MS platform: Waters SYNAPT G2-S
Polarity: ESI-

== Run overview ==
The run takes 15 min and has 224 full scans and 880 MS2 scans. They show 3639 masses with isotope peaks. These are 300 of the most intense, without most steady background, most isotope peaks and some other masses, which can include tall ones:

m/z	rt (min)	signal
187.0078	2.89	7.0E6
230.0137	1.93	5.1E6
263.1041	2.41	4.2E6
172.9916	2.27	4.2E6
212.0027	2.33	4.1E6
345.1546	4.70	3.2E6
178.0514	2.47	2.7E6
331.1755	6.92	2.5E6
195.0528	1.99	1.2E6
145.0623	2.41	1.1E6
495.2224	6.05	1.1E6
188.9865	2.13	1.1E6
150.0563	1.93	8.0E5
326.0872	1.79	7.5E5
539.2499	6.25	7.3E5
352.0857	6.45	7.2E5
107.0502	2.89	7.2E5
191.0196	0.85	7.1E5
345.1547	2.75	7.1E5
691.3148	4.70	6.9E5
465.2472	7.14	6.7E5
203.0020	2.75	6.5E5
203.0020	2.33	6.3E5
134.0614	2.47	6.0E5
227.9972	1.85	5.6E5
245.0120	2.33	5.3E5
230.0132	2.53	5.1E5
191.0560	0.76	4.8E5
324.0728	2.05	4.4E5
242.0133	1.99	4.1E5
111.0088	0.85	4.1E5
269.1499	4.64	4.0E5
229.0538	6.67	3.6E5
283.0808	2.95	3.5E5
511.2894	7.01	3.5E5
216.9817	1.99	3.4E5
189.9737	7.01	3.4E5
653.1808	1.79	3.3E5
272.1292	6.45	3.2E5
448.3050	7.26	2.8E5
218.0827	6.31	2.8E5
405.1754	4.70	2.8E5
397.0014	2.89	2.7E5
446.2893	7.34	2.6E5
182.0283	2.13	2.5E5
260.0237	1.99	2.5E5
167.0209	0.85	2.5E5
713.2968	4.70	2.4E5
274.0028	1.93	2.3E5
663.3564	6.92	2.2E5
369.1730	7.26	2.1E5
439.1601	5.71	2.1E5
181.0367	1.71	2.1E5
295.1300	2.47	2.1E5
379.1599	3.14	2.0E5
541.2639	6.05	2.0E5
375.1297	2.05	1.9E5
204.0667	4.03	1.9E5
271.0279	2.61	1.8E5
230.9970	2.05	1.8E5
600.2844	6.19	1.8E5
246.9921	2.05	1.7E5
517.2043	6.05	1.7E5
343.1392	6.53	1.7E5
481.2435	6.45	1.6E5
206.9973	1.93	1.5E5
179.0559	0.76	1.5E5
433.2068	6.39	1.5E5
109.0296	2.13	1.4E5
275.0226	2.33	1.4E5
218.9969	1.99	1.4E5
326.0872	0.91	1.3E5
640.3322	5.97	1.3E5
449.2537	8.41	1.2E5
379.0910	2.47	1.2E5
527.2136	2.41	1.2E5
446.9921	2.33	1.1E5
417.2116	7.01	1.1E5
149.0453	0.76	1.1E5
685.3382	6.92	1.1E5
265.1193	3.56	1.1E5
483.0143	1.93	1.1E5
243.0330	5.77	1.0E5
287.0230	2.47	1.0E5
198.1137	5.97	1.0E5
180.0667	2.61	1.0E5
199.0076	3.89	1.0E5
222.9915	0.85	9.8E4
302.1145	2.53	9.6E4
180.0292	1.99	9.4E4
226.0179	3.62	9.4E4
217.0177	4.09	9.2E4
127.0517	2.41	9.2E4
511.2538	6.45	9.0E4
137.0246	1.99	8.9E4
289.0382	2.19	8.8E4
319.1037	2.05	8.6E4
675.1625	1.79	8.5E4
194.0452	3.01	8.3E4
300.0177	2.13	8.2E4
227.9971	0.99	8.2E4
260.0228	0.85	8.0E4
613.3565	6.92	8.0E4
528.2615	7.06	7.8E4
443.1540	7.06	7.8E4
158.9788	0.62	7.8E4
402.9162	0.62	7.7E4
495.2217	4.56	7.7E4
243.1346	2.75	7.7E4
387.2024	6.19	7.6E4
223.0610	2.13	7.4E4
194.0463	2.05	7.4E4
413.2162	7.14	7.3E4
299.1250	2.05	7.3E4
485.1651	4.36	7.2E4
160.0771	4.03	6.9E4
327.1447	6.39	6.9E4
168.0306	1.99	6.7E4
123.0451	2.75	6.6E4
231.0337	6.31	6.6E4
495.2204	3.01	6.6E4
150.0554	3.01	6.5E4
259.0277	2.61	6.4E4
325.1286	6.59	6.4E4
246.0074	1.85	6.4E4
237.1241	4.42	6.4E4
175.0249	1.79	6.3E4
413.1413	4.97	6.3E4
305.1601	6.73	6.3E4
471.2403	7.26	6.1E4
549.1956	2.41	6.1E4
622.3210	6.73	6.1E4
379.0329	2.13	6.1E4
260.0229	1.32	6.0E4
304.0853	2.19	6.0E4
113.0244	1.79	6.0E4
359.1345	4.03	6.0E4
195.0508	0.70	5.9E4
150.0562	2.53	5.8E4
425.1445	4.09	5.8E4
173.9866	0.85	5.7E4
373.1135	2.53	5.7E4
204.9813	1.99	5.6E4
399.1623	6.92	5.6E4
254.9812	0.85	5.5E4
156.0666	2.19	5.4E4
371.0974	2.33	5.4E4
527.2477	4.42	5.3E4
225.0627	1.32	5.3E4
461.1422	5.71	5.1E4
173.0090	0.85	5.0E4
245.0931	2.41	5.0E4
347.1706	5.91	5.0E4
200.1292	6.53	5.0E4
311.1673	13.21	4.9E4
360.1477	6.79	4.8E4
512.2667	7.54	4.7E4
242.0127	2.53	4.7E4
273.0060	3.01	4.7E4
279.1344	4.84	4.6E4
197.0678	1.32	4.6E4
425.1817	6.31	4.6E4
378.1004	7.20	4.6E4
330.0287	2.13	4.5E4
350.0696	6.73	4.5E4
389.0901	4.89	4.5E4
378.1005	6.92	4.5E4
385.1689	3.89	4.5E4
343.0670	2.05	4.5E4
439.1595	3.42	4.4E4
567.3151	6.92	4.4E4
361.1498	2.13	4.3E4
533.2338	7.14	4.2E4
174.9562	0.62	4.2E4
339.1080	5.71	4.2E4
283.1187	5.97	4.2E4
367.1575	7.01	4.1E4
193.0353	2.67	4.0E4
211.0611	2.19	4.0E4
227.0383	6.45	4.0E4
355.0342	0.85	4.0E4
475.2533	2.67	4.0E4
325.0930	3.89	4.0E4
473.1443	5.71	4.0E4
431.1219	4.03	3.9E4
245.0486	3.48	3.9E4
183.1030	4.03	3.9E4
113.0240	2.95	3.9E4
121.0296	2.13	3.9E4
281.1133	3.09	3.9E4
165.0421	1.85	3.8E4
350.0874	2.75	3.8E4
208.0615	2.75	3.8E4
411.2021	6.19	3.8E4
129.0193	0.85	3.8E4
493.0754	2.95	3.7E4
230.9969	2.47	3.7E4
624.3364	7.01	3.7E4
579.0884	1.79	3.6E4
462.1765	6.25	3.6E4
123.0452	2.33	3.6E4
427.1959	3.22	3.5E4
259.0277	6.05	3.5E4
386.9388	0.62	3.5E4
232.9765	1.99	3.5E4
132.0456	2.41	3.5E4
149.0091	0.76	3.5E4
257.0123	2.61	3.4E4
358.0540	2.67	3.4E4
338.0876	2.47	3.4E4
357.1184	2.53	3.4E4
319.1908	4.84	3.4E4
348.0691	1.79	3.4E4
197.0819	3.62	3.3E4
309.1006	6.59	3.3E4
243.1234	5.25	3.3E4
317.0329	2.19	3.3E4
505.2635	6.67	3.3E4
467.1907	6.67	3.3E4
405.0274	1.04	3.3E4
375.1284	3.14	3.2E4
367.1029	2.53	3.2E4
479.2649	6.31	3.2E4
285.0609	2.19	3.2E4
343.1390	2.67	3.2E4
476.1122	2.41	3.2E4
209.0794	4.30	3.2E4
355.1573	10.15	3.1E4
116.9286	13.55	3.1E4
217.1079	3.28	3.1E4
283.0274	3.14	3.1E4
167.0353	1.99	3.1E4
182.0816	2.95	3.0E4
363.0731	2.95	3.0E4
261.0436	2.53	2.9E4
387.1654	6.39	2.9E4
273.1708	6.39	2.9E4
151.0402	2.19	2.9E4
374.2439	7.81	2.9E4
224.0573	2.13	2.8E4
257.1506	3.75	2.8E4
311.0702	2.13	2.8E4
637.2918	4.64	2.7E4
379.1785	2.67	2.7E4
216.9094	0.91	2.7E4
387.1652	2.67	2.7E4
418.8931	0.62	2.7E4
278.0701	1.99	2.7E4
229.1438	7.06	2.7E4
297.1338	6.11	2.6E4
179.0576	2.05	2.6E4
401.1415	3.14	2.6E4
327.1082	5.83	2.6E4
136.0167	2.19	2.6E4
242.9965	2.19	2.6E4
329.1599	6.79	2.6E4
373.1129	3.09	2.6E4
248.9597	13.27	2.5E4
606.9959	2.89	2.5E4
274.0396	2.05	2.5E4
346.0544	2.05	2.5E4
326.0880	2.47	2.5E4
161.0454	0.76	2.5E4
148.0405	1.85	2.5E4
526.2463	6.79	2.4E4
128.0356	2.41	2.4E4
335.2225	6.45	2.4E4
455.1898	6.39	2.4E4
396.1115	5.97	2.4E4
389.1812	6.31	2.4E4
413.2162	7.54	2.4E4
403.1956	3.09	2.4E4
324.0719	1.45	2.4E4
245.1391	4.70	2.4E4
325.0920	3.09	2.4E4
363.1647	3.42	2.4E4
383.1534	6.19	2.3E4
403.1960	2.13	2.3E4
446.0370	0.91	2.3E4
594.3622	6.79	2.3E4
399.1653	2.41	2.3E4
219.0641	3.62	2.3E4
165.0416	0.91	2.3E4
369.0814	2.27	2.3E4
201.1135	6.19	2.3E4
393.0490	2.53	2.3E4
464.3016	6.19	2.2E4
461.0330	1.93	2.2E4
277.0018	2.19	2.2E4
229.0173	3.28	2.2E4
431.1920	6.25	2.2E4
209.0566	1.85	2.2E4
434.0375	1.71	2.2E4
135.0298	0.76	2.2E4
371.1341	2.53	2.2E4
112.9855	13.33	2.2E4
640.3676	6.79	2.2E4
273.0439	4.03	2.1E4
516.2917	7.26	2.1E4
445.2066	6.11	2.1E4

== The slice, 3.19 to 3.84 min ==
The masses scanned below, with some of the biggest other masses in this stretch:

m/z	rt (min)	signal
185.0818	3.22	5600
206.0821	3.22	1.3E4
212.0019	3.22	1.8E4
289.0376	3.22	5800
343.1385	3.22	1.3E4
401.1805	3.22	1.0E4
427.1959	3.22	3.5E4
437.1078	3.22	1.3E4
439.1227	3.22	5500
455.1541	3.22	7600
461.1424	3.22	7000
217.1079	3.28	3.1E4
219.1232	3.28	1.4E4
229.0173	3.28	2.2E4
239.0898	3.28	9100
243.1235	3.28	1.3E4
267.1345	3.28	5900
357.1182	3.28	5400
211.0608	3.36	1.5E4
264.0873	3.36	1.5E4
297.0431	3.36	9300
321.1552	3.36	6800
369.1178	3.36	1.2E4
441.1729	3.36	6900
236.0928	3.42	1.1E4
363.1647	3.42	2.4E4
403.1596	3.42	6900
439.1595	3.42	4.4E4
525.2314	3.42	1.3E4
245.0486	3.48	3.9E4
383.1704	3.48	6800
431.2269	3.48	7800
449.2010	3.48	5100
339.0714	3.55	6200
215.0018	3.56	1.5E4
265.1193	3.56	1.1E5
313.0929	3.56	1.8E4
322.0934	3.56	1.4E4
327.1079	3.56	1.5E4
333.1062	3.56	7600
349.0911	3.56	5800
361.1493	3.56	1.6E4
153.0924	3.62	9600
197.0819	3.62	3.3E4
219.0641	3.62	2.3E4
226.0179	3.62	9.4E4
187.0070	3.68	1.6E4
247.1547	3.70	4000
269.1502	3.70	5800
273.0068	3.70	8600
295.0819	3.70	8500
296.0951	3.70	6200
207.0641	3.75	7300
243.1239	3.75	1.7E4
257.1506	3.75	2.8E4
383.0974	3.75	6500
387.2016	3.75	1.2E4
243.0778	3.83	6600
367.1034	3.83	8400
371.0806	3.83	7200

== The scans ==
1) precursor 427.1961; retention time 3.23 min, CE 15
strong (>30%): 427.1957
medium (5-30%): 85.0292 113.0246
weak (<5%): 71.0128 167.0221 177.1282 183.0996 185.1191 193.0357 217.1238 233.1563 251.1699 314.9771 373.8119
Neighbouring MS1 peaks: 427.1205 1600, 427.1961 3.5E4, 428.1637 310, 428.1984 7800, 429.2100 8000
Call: Tentative composition C21H31O9-.

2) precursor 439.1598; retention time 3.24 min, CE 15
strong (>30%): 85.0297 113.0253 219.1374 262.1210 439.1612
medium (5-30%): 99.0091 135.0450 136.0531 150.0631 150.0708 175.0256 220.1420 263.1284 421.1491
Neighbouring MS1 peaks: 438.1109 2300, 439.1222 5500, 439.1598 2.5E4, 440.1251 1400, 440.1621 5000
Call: Tentative composition C21H27O10-. Estimated probability 0.86.
Peak formulas, by exact mass: 85.0297 C4H5O2-; 99.0091 C4H3O3-; 113.0253 C5H5O3-; 135.0450 C8H7O2-; 175.0256 C6H7O6-; 219.1374 C14H19O2-; 263.1284 C15H19O4- (C6H8O6 lost); 421.1491 C21H25O9- (H2O lost); 439.1612 precursor

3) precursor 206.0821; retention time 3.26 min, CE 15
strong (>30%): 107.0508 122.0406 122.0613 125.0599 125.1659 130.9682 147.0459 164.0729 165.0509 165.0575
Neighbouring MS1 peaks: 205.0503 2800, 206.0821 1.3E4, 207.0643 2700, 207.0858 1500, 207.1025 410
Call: C11H12NO3-; most likely C11H13NO3 as [M-H]-. No structure assigned.

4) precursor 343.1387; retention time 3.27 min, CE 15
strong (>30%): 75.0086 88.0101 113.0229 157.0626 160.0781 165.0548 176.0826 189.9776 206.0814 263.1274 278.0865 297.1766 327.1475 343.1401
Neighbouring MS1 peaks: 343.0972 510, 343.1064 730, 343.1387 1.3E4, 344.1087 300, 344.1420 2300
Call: Tentative composition C16H23O8-. Some main peaks are unassigned, so the spectrum may be mixed.

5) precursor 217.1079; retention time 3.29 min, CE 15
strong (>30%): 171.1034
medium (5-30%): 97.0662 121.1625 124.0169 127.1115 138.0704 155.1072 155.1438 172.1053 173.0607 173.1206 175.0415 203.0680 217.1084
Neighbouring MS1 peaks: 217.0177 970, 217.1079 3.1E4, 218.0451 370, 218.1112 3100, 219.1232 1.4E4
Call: Tentative composition C10H17O5-. Estimated probability 0.89.
Peak formulas, by exact mass: 97.0662 C6H9O- (C4H8O4 lost); 155.1072 C9H15O2- (CH2O3 lost); 171.1034 C9H15O3- (CH2O2 lost); 217.1084 precursor

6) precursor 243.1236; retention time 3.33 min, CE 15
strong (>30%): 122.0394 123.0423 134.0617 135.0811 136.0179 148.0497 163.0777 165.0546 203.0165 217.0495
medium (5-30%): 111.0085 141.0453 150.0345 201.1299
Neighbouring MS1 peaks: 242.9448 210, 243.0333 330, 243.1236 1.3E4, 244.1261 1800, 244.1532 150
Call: Tentative composition C12H19O5-. Some main peaks are unassigned, so the spectrum may be mixed.

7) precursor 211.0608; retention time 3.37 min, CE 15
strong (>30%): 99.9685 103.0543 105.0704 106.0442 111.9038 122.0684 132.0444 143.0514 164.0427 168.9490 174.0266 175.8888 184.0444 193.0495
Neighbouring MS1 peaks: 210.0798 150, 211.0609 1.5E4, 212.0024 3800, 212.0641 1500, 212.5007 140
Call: Tentative composition C10H11O5-. Some main peaks are unassigned, so the spectrum may be mixed.

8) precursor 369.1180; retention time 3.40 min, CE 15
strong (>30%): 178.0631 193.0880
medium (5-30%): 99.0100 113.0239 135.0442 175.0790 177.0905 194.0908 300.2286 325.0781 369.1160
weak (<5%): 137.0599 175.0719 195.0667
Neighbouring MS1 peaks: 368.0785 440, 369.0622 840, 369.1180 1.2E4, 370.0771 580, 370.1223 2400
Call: Tentative composition C17H21O9-. Estimated probability 0.51.
Peak formulas, by exact mass: 99.0100 C4H3O3-; 113.0239 C5H5O3-; 135.0442 C8H7O2-; 137.0599 C8H9O2-; 193.0880 C11H13O3- (C6H8O6 lost); 195.0667 C10H11O4- (C7H10O5 lost); 369.1160 precursor

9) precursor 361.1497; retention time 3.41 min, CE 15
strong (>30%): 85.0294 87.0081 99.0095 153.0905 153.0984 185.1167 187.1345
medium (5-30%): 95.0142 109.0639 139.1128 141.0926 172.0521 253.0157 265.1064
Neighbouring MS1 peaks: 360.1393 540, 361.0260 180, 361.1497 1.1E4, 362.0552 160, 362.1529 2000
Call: Tentative composition C16H25O9-.

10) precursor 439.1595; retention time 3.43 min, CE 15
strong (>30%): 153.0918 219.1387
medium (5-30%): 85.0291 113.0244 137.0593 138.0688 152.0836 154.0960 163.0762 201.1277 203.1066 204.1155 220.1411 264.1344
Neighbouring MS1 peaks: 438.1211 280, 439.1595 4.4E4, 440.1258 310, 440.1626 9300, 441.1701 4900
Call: C21H27O10-; most likely C21H28O10 as [M-H]-. No structure assigned. Estimated probability 0.86.
Chance of each structure for C21H28O10 [M-H]-: CC(C=CC1(O)C(C)=CC(=O)CC1(C)C)=CC(=O)OC1OC(C(=O)O)C(O)C(O)C1O (in silico) 0.15; something else 0.85
Peak formulas, by exact mass: 85.0291 C4H5O2-; 113.0244 C5H5O3-; 153.0918 C9H13O2-; 163.0762 C10H11O2-; 201.1277 C14H17O-; 203.1066 C13H15O2-; 219.1387 C14H19O2-

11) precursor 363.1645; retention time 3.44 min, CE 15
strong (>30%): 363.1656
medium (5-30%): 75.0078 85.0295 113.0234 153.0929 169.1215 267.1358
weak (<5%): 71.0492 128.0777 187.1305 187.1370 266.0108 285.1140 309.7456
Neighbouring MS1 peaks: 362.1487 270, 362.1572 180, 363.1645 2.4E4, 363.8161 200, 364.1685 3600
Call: Composition C16H27O9-; not identified further. A better scan would help confirm this.

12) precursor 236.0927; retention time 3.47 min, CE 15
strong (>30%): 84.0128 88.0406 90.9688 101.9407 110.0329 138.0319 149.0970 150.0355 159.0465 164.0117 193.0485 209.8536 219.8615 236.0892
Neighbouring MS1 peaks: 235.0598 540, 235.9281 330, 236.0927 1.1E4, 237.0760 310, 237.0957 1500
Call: Composition C12H14NO4-; not identified further. A better scan would help confirm this. Some main peaks are unassigned, so the spectrum may be mixed.

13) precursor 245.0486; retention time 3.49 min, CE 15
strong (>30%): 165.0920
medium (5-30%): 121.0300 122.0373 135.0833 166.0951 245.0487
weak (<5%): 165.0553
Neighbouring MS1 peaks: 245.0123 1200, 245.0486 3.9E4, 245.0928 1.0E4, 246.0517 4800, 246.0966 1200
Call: C10H13O5S-; most likely C10H14O5S as [M-H]-. No structure assigned. Estimated probability 0.99. Likely class: Organic sulfuric acids and derivatives.
Chance of each structure for C10H14O5S [M-H]-: CC(C)c1ccc(CO)cc1OS(=O)(=O)O (in silico) 0.14; something else 0.86
Peak formulas, by exact mass: 121.0300 C7H5O2- (C3H8O3S lost); 165.0553 C9H9O3- (CH4O2S lost); 165.0920 C10H13O2- (SO3 lost); 245.0487 precursor

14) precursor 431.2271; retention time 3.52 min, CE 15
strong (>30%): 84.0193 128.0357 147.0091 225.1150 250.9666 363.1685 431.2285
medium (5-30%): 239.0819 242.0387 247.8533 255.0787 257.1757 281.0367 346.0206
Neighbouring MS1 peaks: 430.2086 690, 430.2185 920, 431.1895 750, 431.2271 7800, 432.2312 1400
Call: No confident match or formula.

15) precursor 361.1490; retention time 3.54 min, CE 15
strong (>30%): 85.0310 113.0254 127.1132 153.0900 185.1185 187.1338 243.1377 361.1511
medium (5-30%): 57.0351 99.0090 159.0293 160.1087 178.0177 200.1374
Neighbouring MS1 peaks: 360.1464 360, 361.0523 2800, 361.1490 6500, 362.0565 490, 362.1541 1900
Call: C16H25O9-; most likely C16H26O9 as [M-H]-. No structure assigned. A better scan would help confirm this. Estimated probability 0.77.
Peak formulas, by exact mass: 57.0351 C3H5O-; 85.0310 C4H5O2-; 99.0090 C4H3O3-; 113.0254 C5H5O3-; 127.1132 C8H15O-; 159.0293 C6H7O5-; 185.1185 C10H17O3- (C6H8O6 lost); 187.1338 C10H19O3- (C6H6O6 lost); 361.1511 precursor

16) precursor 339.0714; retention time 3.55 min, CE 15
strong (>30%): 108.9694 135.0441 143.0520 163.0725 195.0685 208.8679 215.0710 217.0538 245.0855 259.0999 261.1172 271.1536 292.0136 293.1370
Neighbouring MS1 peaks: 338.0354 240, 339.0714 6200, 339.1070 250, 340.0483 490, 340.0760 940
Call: Tentative composition C15H15O9-. A better scan would help confirm this. Some main peaks are unassigned, so the spectrum may be mixed.

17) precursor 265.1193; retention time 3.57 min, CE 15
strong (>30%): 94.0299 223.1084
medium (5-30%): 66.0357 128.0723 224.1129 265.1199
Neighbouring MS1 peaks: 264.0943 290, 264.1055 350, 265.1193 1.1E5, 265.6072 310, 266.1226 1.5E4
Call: C13H17N2O4-; most likely C13H18N2O4 as [M-H]-. No structure assigned. Estimated probability 0.88.
Chance of each structure for C13H18N2O4 [M-H]-: CC(=O)NC(CCCCn1cccc1C=O)C(=O)O (in silico) 0.19; CC(=O)NC(CCCCn1ccccc1=O)C(=O)O (in silico) 0.03; something else 0.78
Peak formulas, by exact mass: 66.0357 C4H4N- (C9H13NO4 lost); 94.0299 C5H4NO- (C8H13NO3 lost); 128.0723 C6H10NO2- (C7H7NO2 lost); 223.1084 C11H15N2O3- (C2H2O lost); 265.1199 precursor

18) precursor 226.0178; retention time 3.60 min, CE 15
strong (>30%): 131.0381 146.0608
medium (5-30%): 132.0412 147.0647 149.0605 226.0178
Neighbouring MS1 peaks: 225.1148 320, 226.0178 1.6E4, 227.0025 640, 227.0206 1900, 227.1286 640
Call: C9H8NO4S-; most likely C9H9NO4S as [M-H]-. No structure assigned. Estimated probability 0.78.
Chance of each structure for C9H9NO4S [M-H]-: Cn1ccc2cc(OS(=O)(=O)O)ccc21 (in silico) 0.08; Cn1cc(OS(=O)(=O)O)c2ccccc21 (in silico) 0.04; something else 0.88
Peak formulas, by exact mass: 146.0608 C9H8NO- (SO3 lost); 226.0178 precursor

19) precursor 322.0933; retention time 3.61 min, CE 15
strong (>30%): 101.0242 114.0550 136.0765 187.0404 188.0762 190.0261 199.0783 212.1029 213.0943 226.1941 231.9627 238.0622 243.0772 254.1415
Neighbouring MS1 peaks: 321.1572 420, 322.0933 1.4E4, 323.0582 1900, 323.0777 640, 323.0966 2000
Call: Composition C15H16NO7-; not identified further. A better scan would help confirm this.

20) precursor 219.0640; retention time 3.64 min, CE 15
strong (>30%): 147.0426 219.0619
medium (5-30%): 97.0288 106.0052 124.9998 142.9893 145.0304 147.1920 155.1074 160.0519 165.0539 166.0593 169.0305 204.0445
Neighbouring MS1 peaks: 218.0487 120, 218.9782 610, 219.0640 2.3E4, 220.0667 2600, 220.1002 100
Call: C10H12NaO4-; most likely C10H14O4 as [M+Na-2H]-. No structure assigned. Another ion of the same compound would help confirm this. Estimated probability 0.85.
Peak formulas, by exact mass: 97.0288 C5H5O2- (C5H7NaO2 lost); 145.0304 C9H5O2-; 147.0426 C7H8NaO2- (C3H4O2 lost); 165.0539 C7H10NaO3- (C3H2O lost); 219.0619 precursor

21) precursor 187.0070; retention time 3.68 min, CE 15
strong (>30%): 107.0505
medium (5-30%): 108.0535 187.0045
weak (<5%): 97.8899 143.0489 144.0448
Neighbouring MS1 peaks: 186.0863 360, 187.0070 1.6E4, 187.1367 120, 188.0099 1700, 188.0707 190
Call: Tentatively p-Cresol sulfate, Cc1ccc(OS(=O)(=O)O)cc1 (C7H8O4S, [M-H]-). A better scan would help confirm this. Estimated probability 0.57.
Chance of each structure for C7H8O4S [M-H]-: p-Cresol sulfate, Cc1ccc(OS(=O)(=O)O)cc1 0.57; o-cresol sulfate, Cc1ccccc1OS(=O)(=O)O 0.07; (3-methylphenyl) hydrogen sulfate, Cc1cccc(OS(=O)(=O)O)c1 0.03; something else 0.33
Peak formulas, by exact mass: 107.0505 C7H7O- (SO3 lost)

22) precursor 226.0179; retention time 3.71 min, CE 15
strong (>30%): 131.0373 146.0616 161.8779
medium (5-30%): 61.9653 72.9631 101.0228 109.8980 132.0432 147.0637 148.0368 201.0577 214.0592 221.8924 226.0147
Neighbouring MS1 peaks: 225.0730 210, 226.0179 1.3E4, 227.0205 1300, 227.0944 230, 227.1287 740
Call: C9H8NO4S-; most likely C9H9NO4S as [M-H]-. No structure assigned. A better scan would help confirm this. Estimated probability 0.72.
Chance of each structure for C9H9NO4S [M-H]-: Cn1ccc2cc(OS(=O)(=O)O)ccc21 (in silico) 0.07; Cn1cc(OS(=O)(=O)O)c2ccccc21 (in silico) 0.03; something else 0.90
Peak formulas, by exact mass: 146.0616 C9H8NO- (SO3 lost)

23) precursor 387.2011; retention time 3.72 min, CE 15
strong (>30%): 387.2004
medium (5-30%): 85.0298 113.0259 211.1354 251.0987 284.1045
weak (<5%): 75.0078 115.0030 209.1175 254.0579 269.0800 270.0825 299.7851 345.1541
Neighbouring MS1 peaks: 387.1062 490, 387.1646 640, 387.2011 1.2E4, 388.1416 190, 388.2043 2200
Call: Tentative composition C19H31O8-.

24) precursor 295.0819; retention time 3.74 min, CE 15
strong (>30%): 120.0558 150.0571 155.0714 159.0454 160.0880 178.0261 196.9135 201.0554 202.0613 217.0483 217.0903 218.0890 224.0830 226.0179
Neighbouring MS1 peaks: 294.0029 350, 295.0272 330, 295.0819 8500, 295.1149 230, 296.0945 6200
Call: Tentative composition C14H15O7-. Another ion of the same compound would help confirm this. Some main peaks are unassigned, so the spectrum may be mixed.

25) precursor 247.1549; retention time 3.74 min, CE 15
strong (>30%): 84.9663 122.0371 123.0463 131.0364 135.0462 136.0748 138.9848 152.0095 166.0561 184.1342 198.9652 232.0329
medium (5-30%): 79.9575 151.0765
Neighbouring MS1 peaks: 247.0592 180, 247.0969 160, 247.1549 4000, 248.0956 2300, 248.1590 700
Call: No confident match or formula.

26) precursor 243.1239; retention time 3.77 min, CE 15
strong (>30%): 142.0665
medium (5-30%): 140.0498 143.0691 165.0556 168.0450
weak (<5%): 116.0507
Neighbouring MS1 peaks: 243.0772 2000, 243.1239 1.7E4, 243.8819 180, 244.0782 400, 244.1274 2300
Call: Composition C12H19O5-; not identified further. A better scan would help confirm this. Some main peaks are unassigned, so the spectrum may be mixed.

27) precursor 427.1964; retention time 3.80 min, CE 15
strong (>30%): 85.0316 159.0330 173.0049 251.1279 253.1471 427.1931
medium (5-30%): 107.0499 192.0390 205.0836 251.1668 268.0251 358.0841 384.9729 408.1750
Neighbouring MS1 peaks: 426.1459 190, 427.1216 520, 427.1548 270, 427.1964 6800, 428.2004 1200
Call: Losses from the precursor: C6H8O6 to 251.1668.

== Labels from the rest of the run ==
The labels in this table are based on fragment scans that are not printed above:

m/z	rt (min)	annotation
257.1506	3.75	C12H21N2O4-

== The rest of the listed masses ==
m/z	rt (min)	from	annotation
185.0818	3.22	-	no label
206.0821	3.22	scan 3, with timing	C11H12NO3-, probably an in-source fragment of the molecule that gives 343.1385 (tentatively C16H23O8-)
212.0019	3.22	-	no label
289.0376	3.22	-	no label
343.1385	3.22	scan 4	tentatively C16H23O8- (the spectrum may be mixed)
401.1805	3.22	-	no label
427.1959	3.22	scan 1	tentatively C21H31O9-
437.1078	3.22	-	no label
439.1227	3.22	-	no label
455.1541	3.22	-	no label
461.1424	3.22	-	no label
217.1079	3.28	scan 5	tentatively C10H17O5-
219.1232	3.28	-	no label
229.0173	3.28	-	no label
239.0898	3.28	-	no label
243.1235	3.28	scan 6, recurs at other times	tentatively C12H19O5- (the spectrum may be mixed) (perhaps background, or a peak's tail)
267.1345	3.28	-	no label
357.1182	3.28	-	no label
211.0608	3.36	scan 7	tentatively C10H11O5- (the spectrum may be mixed)
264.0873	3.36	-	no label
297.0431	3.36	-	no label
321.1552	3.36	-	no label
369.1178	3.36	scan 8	tentatively C17H21O9-
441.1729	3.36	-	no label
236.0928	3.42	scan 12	probably C12H14NO4- (the spectrum may be mixed)
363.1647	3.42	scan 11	probably C16H27O9-
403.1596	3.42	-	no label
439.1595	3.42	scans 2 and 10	probably C21H28O10 [M-H]-
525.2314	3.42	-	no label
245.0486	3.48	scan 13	probably C10H14O5S [M-H]-
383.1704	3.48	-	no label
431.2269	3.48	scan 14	no label
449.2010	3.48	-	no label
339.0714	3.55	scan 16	tentatively C15H15O9- (the spectrum may be mixed)
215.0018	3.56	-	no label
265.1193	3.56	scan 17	probably C13H18N2O4 [M-H]-
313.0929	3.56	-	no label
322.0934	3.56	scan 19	probably C15H16NO7-
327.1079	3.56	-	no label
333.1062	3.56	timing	probably [M-H+HCOONa]- of the molecule that gives 265.1193 (C13H18N2O4)
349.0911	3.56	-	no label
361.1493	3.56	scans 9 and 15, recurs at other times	probably C16H26O9 [M-H]- (perhaps background, or a peak's tail)
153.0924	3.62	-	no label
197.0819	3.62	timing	probably [M-H]- of the molecule that gives 219.0641 (C10H14O4)
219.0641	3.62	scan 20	probably C10H14O4 [M+Na-2H]-
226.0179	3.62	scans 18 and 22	probably C9H9NO4S [M-H]-
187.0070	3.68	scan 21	tentatively p-Cresol sulfate, C7H8O4S [M-H]-
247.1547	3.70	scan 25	no label
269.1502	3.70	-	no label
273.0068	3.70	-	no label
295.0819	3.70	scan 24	tentatively C14H15O7- (the spectrum may be mixed)
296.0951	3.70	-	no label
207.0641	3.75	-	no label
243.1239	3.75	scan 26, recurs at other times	probably C12H19O5- (the spectrum may be mixed) (perhaps background, or a peak's tail)
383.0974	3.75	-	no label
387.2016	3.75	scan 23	tentatively C19H31O8-
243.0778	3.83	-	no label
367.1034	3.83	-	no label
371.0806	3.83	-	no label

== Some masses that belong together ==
- At 3.56 min, 2 masses probably come from one molecule, C13H18N2O4: 265.1193 [M-H]- and 333.1062 [M-H+HCOONa]-.
- At 3.62 min, 2 masses probably come from one molecule, C10H14O4: 219.0641 [M+Na-2H]- and 197.0819 [M-H]-.